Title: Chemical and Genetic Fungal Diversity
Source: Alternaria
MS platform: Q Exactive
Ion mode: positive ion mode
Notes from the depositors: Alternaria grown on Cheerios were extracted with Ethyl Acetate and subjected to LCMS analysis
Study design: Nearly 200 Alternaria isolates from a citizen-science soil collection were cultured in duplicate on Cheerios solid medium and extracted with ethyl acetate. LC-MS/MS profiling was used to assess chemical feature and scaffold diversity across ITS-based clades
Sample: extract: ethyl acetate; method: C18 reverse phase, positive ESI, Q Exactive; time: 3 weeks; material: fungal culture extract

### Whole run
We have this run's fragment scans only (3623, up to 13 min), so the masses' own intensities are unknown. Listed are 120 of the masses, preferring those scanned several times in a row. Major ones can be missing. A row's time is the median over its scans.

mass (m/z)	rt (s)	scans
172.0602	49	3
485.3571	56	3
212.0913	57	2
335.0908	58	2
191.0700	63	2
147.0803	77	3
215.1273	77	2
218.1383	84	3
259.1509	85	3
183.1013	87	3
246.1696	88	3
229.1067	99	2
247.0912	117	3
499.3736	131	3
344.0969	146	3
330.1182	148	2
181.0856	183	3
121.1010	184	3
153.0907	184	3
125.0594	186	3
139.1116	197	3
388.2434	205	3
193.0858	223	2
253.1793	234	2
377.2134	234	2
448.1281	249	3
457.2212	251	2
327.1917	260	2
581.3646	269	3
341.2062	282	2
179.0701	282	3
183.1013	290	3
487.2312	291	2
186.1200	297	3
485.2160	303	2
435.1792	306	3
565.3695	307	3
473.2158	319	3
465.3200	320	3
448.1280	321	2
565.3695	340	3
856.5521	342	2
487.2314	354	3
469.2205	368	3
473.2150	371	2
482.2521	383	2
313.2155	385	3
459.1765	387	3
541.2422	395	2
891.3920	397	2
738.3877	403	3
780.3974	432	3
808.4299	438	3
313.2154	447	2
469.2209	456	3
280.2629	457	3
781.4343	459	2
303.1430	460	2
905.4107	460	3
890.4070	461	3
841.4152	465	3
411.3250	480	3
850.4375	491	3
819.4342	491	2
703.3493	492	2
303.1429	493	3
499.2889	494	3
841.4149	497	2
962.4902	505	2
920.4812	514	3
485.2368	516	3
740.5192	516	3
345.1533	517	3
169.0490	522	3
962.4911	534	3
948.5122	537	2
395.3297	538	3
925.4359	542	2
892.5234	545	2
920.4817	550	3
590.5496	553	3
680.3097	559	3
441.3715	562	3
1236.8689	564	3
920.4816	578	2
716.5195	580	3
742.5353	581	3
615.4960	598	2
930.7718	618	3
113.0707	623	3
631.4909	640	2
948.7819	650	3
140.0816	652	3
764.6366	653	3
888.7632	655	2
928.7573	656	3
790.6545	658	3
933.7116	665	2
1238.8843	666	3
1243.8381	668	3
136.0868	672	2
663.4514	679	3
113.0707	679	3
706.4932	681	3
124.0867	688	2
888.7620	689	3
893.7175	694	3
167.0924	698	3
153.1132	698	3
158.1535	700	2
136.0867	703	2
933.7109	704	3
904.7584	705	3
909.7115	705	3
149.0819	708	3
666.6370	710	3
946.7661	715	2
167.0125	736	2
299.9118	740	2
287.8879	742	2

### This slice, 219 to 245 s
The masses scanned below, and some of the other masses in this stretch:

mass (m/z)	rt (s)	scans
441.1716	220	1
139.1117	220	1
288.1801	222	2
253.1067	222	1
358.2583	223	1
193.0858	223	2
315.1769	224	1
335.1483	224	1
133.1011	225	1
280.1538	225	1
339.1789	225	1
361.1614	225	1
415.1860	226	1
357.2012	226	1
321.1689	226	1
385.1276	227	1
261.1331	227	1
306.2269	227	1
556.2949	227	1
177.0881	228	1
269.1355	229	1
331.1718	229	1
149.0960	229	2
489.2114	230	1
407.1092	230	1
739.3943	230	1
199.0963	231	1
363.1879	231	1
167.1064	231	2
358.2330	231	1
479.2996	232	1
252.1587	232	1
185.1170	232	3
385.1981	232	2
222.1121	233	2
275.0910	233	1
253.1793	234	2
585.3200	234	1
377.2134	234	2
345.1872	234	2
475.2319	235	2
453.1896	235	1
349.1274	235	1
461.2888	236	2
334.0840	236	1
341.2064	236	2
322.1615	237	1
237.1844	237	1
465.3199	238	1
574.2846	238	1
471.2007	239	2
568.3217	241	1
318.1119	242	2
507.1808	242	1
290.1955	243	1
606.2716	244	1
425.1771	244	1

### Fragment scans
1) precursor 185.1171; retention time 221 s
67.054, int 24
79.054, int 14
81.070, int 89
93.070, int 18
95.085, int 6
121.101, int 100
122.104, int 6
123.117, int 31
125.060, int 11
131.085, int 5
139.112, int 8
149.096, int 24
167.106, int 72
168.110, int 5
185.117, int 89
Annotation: Ion formula C10H17O3+; adduct and structure open. (p = 1.00).
Assigned peaks: 67.054: C5H7+; 79.054: C6H7+; 81.070: C6H9+; 93.070: C7H9+ (C3H8O3 lost); 95.085: C7H11+ (C3H6O3 lost); 121.101: C9H13+ (CH2O2 + H2O lost); 123.117: C9H15+ (CH2O3 lost); 125.060: C7H9O2+ (C3H8O lost); 131.085: C10H11+ (3 H2O lost); 139.112: C9H15O+ (CH2O2 lost); 149.096: C10H13O+ (2 H2O lost); 167.106: C10H15O2+ (H2O lost); 185.117: C10H17O3+ precursor

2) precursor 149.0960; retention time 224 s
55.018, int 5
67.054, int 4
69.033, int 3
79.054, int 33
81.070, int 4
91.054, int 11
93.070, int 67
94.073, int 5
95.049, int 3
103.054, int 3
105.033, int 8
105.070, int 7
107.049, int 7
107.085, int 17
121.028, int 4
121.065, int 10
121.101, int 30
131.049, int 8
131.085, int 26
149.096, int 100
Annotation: Ion formula C10H13O+; adduct and structure open. (p = 1.00).
Assigned peaks: 55.018: C3H3O+ (C7H10 lost); 67.054: C5H7+ (C5H6O lost); 69.033: C4H5O+ (C6H8 lost); 79.054: C6H7+ (C4H6O lost); 81.070: C6H9+ (C4H4O lost); 91.054: C7H7+ (C3H6O lost); 93.070: C7H9+ (C3H4O lost); 95.049: C6H7O+ (C4H6 lost); 103.054: C8H7+ (C2H6O lost); 105.033: C7H5O+ (C3H8 lost); 105.070: C8H9+ (C2H4O lost); 107.049: C7H7O+ (C3H6 lost); 107.085: C8H11+ (C2H2O lost); 121.065: C8H9O+ (C2H4 lost); 121.101: C9H13+ (CO lost); 131.085: C10H11+ (H2O lost); 149.096: C10H13O+ precursor

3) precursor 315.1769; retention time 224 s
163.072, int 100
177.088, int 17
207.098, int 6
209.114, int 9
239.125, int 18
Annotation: Ion formula C12H23N6O4+; adduct and structure open. Another ion of the same compound would help confirm this. (p = 0.95).
Assigned peaks: 163.072: C6H7N6+; 209.114: C8H13N6O+; 239.125: C9H15N6O2+ (C3H8O2 lost)

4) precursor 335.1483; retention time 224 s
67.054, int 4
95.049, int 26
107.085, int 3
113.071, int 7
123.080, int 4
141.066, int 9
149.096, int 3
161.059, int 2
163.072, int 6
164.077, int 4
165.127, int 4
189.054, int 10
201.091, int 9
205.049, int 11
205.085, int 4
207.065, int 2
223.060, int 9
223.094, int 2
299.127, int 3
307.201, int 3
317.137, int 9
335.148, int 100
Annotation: Ion C18H23O6+, likely [M+H]+ of C18H22O6; structure open. (p = 0.76).
Assigned peaks: 67.054: C5H7+; 95.049: C6H7O+; 107.085: C8H11+; 123.080: C8H11O+; 149.096: C10H13O+; 161.059: C10H9O2+; 165.127: C11H17O+; 189.054: C11H9O3+; 201.091: C13H13O2+; 205.049: C11H9O4+; 205.085: C12H13O3+; 207.065: C11H11O4+; 223.060: C11H11O5+; 299.127: C18H19O4+ (2 H2O lost); 317.137: C18H21O5+ (H2O lost); 335.148: C18H23O6+ precursor

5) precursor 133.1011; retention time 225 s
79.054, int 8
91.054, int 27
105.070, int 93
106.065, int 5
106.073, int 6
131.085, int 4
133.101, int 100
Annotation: Ion formula C10H13+; adduct and structure open. (p = 1.00).
Assigned peaks: 79.054: C6H7+ (C4H6 lost); 91.054: C7H7+ (C3H6 lost); 105.070: C8H9+ (C2H4 lost); 133.101: C10H13+ precursor

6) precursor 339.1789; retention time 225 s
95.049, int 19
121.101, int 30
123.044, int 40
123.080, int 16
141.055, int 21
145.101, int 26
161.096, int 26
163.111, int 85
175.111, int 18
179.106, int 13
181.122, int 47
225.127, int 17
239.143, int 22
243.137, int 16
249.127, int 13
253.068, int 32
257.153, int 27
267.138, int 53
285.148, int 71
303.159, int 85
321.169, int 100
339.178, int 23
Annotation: Ion formula C18H27O6+; adduct and structure open. (p = 0.99).
Assigned peaks: 95.049: C6H7O+; 121.101: C9H13+; 123.044: C7H7O2+; 123.080: C8H11O+; 141.055: C7H9O3+; 145.101: C11H13+; 161.096: C11H13O+; 163.111: C11H15O+; 175.111: C12H15O+; 179.106: C11H15O2+; 181.122: C11H17O2+; 225.127: C16H17O+; 239.143: C17H19O+; 243.137: C16H19O2+; 249.127: C18H17O+; 257.153: C17H21O2+; 267.138: C18H19O2+; 285.148: C18H21O3+ (3 H2O lost); 303.159: C18H23O4+ (2 H2O lost); 321.169: C18H25O5+ (H2O lost); 339.178: C18H27O6+ precursor

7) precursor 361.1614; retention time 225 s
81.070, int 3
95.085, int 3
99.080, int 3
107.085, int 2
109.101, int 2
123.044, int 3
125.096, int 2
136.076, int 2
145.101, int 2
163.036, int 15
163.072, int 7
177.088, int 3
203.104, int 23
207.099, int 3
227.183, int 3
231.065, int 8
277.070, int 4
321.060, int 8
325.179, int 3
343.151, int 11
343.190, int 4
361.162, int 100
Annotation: Ion C18H26NaO6+, likely [M+Na]+ of C18H26O6; structure open. (p = 0.92).
Assigned peaks: 81.070: C6H9+; 95.085: C7H11+; 99.080: C6H11O+; 107.085: C8H11+; 109.101: C8H13+; 123.044: C7H7O2+; 125.096: C8H13O+; 145.101: C11H13+; 163.036: C7H8NaO3+; 163.072: C8H12NaO2+; 177.088: C9H14NaO2+; 203.104: C11H16NaO2+; 207.099: C10H16NaO3+; 343.151: C18H24NaO5+ (H2O lost); 361.162: C18H26NaO6+ precursor

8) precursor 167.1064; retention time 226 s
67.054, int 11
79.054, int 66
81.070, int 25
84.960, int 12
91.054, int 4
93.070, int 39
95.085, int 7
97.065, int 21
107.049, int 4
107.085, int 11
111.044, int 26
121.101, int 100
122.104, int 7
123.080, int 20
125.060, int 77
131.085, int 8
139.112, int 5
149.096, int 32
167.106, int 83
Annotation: Ion formula C10H15O2+; adduct and structure open. (p = 1.00).
Assigned peaks: 67.054: C5H7+; 79.054: C6H7+ (C4H8O2 lost); 81.070: C6H9+ (C4H6O2 lost); 91.054: C7H7+ (C3H8O2 lost); 93.070: C7H9+ (C3H6O2 lost); 95.085: C7H11+ (C3H4O2 lost); 97.065: C6H9O+ (C4H6O lost); 107.049: C7H7O+ (C3H8O lost); 107.085: C8H11+ (C2H4O2 lost); 111.044: C6H7O2+ (C4H8 lost); 121.101: C9H13+ (CH2O2 lost); 123.080: C8H11O+ (C2H4O lost); 125.060: C7H9O2+ (C3H6 lost); 131.085: C10H11+ (2 H2O lost); 139.112: C9H15O+ (CO lost); 149.096: C10H13O+ (H2O lost); 167.106: C10H15O2+ precursor

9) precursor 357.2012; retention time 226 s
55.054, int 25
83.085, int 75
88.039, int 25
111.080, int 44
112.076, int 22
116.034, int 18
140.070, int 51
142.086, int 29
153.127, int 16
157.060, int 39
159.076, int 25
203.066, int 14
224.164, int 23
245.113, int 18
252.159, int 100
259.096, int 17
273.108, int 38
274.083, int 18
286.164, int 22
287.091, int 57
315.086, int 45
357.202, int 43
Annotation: Ion formula probably C17H29N2O6+. (p = 0.84).
Assigned peaks: 55.054: C4H7+; 83.085: C6H11+; 88.039: C3H6NO2+; 111.080: C7H11O+; 112.076: C6H10NO+; 116.034: C4H6NO3+; 140.070: C7H10NO2+; 142.086: C7H12NO2+; 153.127: C10H17O+; 157.060: C6H9N2O3+; 159.076: C6H11N2O3+; 203.066: C7H11N2O5+; 224.164: C13H22NO2+; 245.113: C10H17N2O5+; 252.159: C14H22NO3+; 273.108: C11H17N2O6+ (C6H12 lost); 286.164: C14H24NO5+ (C3H5NO lost); 357.202: C17H29N2O6+ precursor

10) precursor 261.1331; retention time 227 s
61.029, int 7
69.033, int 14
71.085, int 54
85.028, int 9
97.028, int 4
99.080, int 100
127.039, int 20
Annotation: Ion formula C12H21O6+; adduct and structure open. (p = 1.00).
Assigned peaks: 61.029: C2H5O2+; 69.033: C4H5O+; 71.085: C5H11+; 85.028: C4H5O2+; 97.028: C5H5O2+; 99.080: C6H11O+; 127.039: C6H7O3+

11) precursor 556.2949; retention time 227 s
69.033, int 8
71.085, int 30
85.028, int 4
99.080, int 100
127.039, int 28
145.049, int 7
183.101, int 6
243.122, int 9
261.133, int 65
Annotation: Ion C24H46NO13+, likely [M+NH4]+ of C24H42O13; structure open. (p = 0.99). Class: Saccharolipids.
Structure candidates for C24H42O13 [M+NH4]+, most likely first: 0.08 CCC(C)CC(=O)OC1C(CO)OC(OC2(CO)OC(CO)C(O)C2O)C(OC(=O)CC(C)CC)C1O; 0.04 CCCCCC(=O)OC1C(O)OC(COC2OC(CO)C(OC(=O)CCCCC)C(O)C2O)C(O)C1O; 0.04 CCCCCC(=O)OCC1OC(OC2OC(COC(=O)CCCCC)C(O)C(O)C2O)C(O)C(O)C1O; 0.03 CCCCCC(=O)OC1C(O)C(O)OC(COC2OC(CO)C(O)C(OC(=O)CCCCC)C2O)C1O; 0.81 none of these
Assigned peaks: 69.033: C4H5O+; 71.085: C5H11+; 85.028: C4H5O2+; 99.080: C6H11O+; 127.039: C6H7O3+; 145.049: C6H9O4+; 183.101: C10H15O3+; 243.122: C12H19O5+; 261.133: C12H21O6+

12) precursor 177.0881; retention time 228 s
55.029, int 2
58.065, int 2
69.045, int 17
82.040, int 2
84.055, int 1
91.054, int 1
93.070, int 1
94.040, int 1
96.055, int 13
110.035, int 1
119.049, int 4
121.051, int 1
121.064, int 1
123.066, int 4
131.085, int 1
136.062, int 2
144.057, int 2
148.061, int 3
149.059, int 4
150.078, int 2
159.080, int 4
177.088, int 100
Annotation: Ion formula probably C7H9N6+. (p = 0.81).
Assigned peaks: 55.029: C2H3N2+; 69.045: C3H5N2+; 82.040: C3H4N3+ (C4H5N3 lost); 84.055: C3H6N3+ (C4H3N3 lost); 94.040: C4H4N3+ (C3H5N3 lost); 96.055: C4H6N3+ (C3H3N3 lost); 123.066: C5H7N4+ (C2H2N2 lost); 136.062: C5H6N5+ (C2H3N lost); 148.061: C6H6N5+ (CH3N lost); 150.078: C6H8N5+ (HCN lost); 177.088: C7H9N6+ precursor

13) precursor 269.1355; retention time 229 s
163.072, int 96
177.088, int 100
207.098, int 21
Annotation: Ion formula C12H22NaO5+; adduct and structure open. Another ion of the same compound would help confirm this. (p = 0.91).
Assigned peaks: 163.072: C8H12NaO2+; 177.088: C9H14NaO2+ (C3H8O3 lost); 207.098: C10H16NaO3+ (C2H6O2 lost)

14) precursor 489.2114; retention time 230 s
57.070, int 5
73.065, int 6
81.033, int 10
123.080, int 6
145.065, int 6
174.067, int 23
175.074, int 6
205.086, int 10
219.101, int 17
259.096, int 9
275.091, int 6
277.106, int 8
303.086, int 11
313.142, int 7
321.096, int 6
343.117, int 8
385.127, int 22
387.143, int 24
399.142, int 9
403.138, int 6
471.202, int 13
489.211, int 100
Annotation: Ion formula C26H33O9+; adduct and structure open. (p = 0.98).
Assigned peaks: 57.070: C4H9+; 73.065: C4H9O+; 81.033: C5H5O+; 123.080: C8H11O+; 145.065: C10H9O+; 174.067: C11H10O2+•; 175.074: C11H11O2+; 205.086: C12H13O3+; 219.101: C13H15O3+; 259.096: C15H15O4+; 275.091: C15H15O5+; 277.106: C15H17O5+; 303.086: C16H15O6+; 313.142: C19H21O4+; 321.096: C16H17O7+; 343.117: C19H19O6+; 385.127: C21H21O7+; 387.143: C21H23O7+; 399.142: C22H23O7+ (C4H10O2 lost); 403.138: C21H23O8+ (C5H10O lost); 471.202: C26H31O8+ (H2O lost); 489.211: C26H33O9+ precursor

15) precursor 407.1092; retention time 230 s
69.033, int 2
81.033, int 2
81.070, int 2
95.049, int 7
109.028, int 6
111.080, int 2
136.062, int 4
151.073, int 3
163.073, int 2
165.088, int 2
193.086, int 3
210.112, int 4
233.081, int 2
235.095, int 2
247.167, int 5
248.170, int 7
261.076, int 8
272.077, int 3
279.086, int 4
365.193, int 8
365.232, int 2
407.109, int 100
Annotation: Ion C21H20NaO7+, likely [M+Na]+ of C21H20O7; structure open. Another ion of the same compound would help confirm this. (p = 0.76).
Assigned peaks: 69.033: C4H5O+; 81.033: C5H5O+; 81.070: C6H9+; 95.049: C6H7O+; 109.028: C6H5O2+; 111.080: C7H11O+; 151.073: C7H12NaO2+; 163.073: C8H12NaO2+; 193.086: C11H13O3+; 233.081: C13H13O4+; 235.095: C13H15O4+; 261.076: C14H13O5+; 279.086: C14H15O6+; 407.109: C21H20NaO7+ precursor

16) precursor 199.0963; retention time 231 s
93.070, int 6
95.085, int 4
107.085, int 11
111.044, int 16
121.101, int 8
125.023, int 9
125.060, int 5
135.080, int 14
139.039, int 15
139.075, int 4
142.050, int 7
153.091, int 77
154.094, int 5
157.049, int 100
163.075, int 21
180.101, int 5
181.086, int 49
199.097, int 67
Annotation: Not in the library, but it fragments like Frequentin (CCCC=CC=CC1CC(O)C(O)C(=O)C1C=O) offset by -54.0470 = -C4H6. Ion C10H15O4+, neutral C10H14O4. The formula is firmer than the structure.
Assigned peaks: 93.070: C7H9+; 107.085: C8H11+ (C2H4O4 lost); 111.044: C6H7O2+ (C4H8O2 lost); 121.101: C9H13+ (CH2O4 lost); 125.060: C7H9O2+ (C3H6O2 lost); 135.080: C9H11O+ (CH2O2 + H2O lost); 139.039: C7H7O3+ (C3H8O lost); 139.075: C8H11O2+ (C2H4O2 lost); 153.091: C9H13O2+ (CH2O2 lost); 157.049: C7H9O4+ (C3H6 lost); 163.075: C10H11O2+ (2 H2O lost); 181.086: C10H13O3+ (H2O lost); 199.097: C10H15O4+ precursor

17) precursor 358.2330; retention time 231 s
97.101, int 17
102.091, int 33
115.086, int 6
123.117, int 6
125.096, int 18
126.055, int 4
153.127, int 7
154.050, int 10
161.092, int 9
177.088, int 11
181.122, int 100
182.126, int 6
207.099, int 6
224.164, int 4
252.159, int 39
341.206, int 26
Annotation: Ion C17H32N3O5+, likely [M+NH4]+ of C17H28N2O5; structure open. (p = 0.93).
Assigned peaks: 97.101: C7H13+; 102.091: C5H12NO+; 115.086: C5H11N2O+; 123.117: C9H15+; 125.096: C8H13O+; 126.055: C6H8NO2+; 153.127: C10H17O+; 154.050: C7H8NO3+; 161.092: C6H13N2O3+; 181.122: C11H17O2+; 224.164: C13H22NO2+; 252.159: C14H22NO3+; 341.206: C17H29N2O5+ (NH3 lost)

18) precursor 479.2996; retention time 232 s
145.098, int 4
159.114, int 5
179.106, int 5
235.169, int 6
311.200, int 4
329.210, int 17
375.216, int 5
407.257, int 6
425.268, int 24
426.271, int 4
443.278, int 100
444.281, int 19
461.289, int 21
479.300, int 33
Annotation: Ion C27H43O7+, likely [M+H]+ of C27H42O7; structure open. (p = 0.78).
Assigned peaks: 179.106: C11H15O2+; 235.169: C15H23O2+; 329.210: C21H29O3+; 375.216: C22H31O5+; 407.257: C27H35O3+; 425.268: C27H37O4+ (3 H2O lost); 443.278: C27H39O5+ (2 H2O lost); 461.289: C27H41O6+ (H2O lost); 479.300: C27H43O7+ precursor

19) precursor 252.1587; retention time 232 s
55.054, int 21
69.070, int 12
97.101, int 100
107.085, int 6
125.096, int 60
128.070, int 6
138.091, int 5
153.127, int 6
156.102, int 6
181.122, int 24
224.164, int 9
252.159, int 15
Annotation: Ion formula C14H22NO3+; adduct and structure open. (p = 0.99).
Assigned peaks: 55.054: C4H7+; 69.070: C5H9+; 97.101: C7H13+; 107.085: C8H11+; 125.096: C8H13O+; 128.070: C6H10NO2+; 138.091: C8H12NO+; 153.127: C10H17O+ (C4H5NO2 lost); 156.102: C8H14NO2+ (C6H8O lost); 181.122: C11H17O2+ (C3H5NO lost); 224.164: C13H22NO2+ (CO lost); 252.159: C14H22NO3+ precursor

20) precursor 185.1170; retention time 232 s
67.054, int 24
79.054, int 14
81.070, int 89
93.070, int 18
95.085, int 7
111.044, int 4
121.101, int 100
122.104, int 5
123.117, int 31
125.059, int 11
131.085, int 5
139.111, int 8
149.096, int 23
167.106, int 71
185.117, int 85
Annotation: Ion C10H17O3+, likely [M+H]+ of C10H16O3; structure open. (p = 0.94).
Assigned peaks: 67.054: C5H7+; 79.054: C6H7+; 81.070: C6H9+; 93.070: C7H9+ (C3H8O3 lost); 95.085: C7H11+ (C3H6O3 lost); 111.044: C6H7O2+ (C4H10O lost); 121.101: C9H13+ (CH2O2 + H2O lost); 123.117: C9H15+ (CH2O3 lost); 125.059: C7H9O2+ (C3H8O lost); 131.085: C10H11+ (3 H2O lost); 139.111: C9H15O+ (CH2O2 lost); 149.096: C10H13O+ (2 H2O lost); 167.106: C10H15O2+ (H2O lost); 185.117: C10H17O3+ precursor

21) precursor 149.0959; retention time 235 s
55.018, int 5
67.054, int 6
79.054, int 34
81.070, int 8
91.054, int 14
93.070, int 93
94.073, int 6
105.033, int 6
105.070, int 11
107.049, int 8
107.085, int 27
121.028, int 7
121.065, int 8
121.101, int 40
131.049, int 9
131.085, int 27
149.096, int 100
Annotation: Ion formula C10H13O+; adduct and structure open. (p = 1.00).
Assigned peaks: 55.018: C3H3O+ (C7H10 lost); 67.054: C5H7+ (C5H6O lost); 79.054: C6H7+ (C4H6O lost); 81.070: C6H9+ (C4H4O lost); 91.054: C7H7+ (C3H6O lost); 93.070: C7H9+ (C3H4O lost); 105.033: C7H5O+ (C3H8 lost); 105.070: C8H9+ (C2H4O lost); 107.049: C7H7O+ (C3H6 lost); 107.085: C8H11+ (C2H2O lost); 121.065: C8H9O+ (C2H4 lost); 121.101: C9H13+ (CO lost); 131.085: C10H11+ (H2O lost); 149.096: C10H13O+ precursor

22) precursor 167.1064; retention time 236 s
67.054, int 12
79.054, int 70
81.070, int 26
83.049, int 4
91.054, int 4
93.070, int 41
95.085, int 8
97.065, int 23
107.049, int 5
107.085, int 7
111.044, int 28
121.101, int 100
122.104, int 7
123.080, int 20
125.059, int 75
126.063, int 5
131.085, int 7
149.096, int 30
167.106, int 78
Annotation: Ion C10H15O2+, likely [M+H]+ of C10H14O2; structure open. (p = 0.78).
Assigned peaks: 67.054: C5H7+; 79.054: C6H7+ (C4H8O2 lost); 81.070: C6H9+ (C4H6O2 lost); 83.049: C5H7O+ (C5H8O lost); 91.054: C7H7+ (C3H8O2 lost); 93.070: C7H9+ (C3H6O2 lost); 95.085: C7H11+ (C3H4O2 lost); 97.065: C6H9O+ (C4H6O lost); 107.049: C7H7O+ (C3H8O lost); 107.085: C8H11+ (C2H4O2 lost); 111.044: C6H7O2+ (C4H8 lost); 121.101: C9H13+ (CH2O2 lost); 123.080: C8H11O+ (C2H4O lost); 125.059: C7H9O2+ (C3H6 lost); 131.085: C10H11+ (2 H2O lost); 149.096: C10H13O+ (H2O lost); 167.106: C10H15O2+ precursor

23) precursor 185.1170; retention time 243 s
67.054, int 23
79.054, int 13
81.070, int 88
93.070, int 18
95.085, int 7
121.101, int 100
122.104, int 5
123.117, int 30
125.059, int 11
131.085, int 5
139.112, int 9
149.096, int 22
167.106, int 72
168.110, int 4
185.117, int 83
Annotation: Ion C10H17O3+, likely [M+H]+ of C10H16O3; structure open. (p = 0.94).
Assigned peaks: 67.054: C5H7+; 79.054: C6H7+; 81.070: C6H9+; 93.070: C7H9+ (C3H8O3 lost); 95.085: C7H11+ (C3H6O3 lost); 121.101: C9H13+ (CH2O2 + H2O lost); 123.117: C9H15+ (CH2O3 lost); 125.059: C7H9O2+ (C3H8O lost); 131.085: C10H11+ (3 H2O lost); 139.112: C9H15O+ (CH2O2 lost); 149.096: C10H13O+ (2 H2O lost); 167.106: C10H15O2+ (H2O lost); 185.117: C10H17O3+ precursor

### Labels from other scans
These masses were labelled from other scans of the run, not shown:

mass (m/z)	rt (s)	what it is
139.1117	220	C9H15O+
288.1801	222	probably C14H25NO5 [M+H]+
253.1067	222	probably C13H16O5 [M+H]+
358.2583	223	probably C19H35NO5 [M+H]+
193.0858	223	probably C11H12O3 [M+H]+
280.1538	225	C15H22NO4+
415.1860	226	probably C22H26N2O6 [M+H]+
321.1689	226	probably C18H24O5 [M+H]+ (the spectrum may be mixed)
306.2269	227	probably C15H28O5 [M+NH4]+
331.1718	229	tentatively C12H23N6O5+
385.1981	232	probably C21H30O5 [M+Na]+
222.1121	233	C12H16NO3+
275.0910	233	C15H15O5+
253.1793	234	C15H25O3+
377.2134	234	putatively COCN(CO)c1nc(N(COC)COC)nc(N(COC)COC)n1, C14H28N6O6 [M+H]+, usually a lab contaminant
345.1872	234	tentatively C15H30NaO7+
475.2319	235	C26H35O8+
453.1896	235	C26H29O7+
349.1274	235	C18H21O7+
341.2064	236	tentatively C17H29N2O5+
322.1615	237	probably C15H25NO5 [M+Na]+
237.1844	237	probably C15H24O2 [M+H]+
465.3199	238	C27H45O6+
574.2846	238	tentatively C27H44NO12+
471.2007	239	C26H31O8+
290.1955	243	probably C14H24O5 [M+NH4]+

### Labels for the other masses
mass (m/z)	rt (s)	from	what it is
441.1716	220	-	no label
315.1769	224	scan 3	probably C12H23N6O4+
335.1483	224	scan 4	probably C18H22O6 [M+H]+
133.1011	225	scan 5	C10H13+
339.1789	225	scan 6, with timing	probably [M+H]+ of the molecule that gives 361.1614 (C18H26O6)
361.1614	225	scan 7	probably C18H26O6 [M+Na]+
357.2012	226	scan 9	tentatively C17H29N2O6+
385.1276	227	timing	probably [M+H]+ of the molecule that gives 407.1092 (C21H20O7)
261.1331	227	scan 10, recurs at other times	C12H21O6+ (perhaps background, or a peak's tail)
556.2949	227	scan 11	probably C24H42O13 [M+NH4]+
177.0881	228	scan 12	tentatively C7H9N6+
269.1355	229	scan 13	probably C12H22NaO5+
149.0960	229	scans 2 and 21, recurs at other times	C10H13O+ (perhaps background, or a peak's tail)
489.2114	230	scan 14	C26H33O9+
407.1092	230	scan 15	probably C21H20O7 [M+Na]+
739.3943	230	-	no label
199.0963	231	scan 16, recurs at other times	C10H15O4+ (perhaps background, or a peak's tail)
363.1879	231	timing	probably [M+Na]+ of the molecule that gives 358.2330 (C17H28N2O5)
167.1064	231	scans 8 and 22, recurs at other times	probably C10H14O2 [M+H]+ (perhaps background, or a peak's tail)
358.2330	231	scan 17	probably C17H28N2O5 [M+NH4]+
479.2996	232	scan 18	probably C27H42O7 [M+H]+
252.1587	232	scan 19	C14H22NO3+
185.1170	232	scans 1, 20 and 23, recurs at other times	probably C10H16O3 [M+H]+ (perhaps background, or a peak's tail)
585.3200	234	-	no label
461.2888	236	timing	probably [M+H-H2O]+ of the molecule that gives 479.2996 (C27H42O7)
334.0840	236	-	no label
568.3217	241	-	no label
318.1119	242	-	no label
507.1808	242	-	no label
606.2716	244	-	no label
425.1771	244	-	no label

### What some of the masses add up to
- At 225 s, 2 masses probably come from one molecule, C18H26O6: 361.1614 [M+Na]+ and 339.1789 [M+H]+.
- At 230 s, 2 masses probably come from one molecule, C21H20O7: 407.1092 [M+Na]+ and 385.1276 [M+H]+.
- At 231 s, 2 masses probably come from one molecule, C17H28N2O5: 358.2330 [M+NH4]+ and 363.1879 [M+Na]+.
- At 232 s, 2 masses probably come from one molecule, C27H42O7: 479.2996 [M+H]+ and 461.2888 [M+H-H2O]+.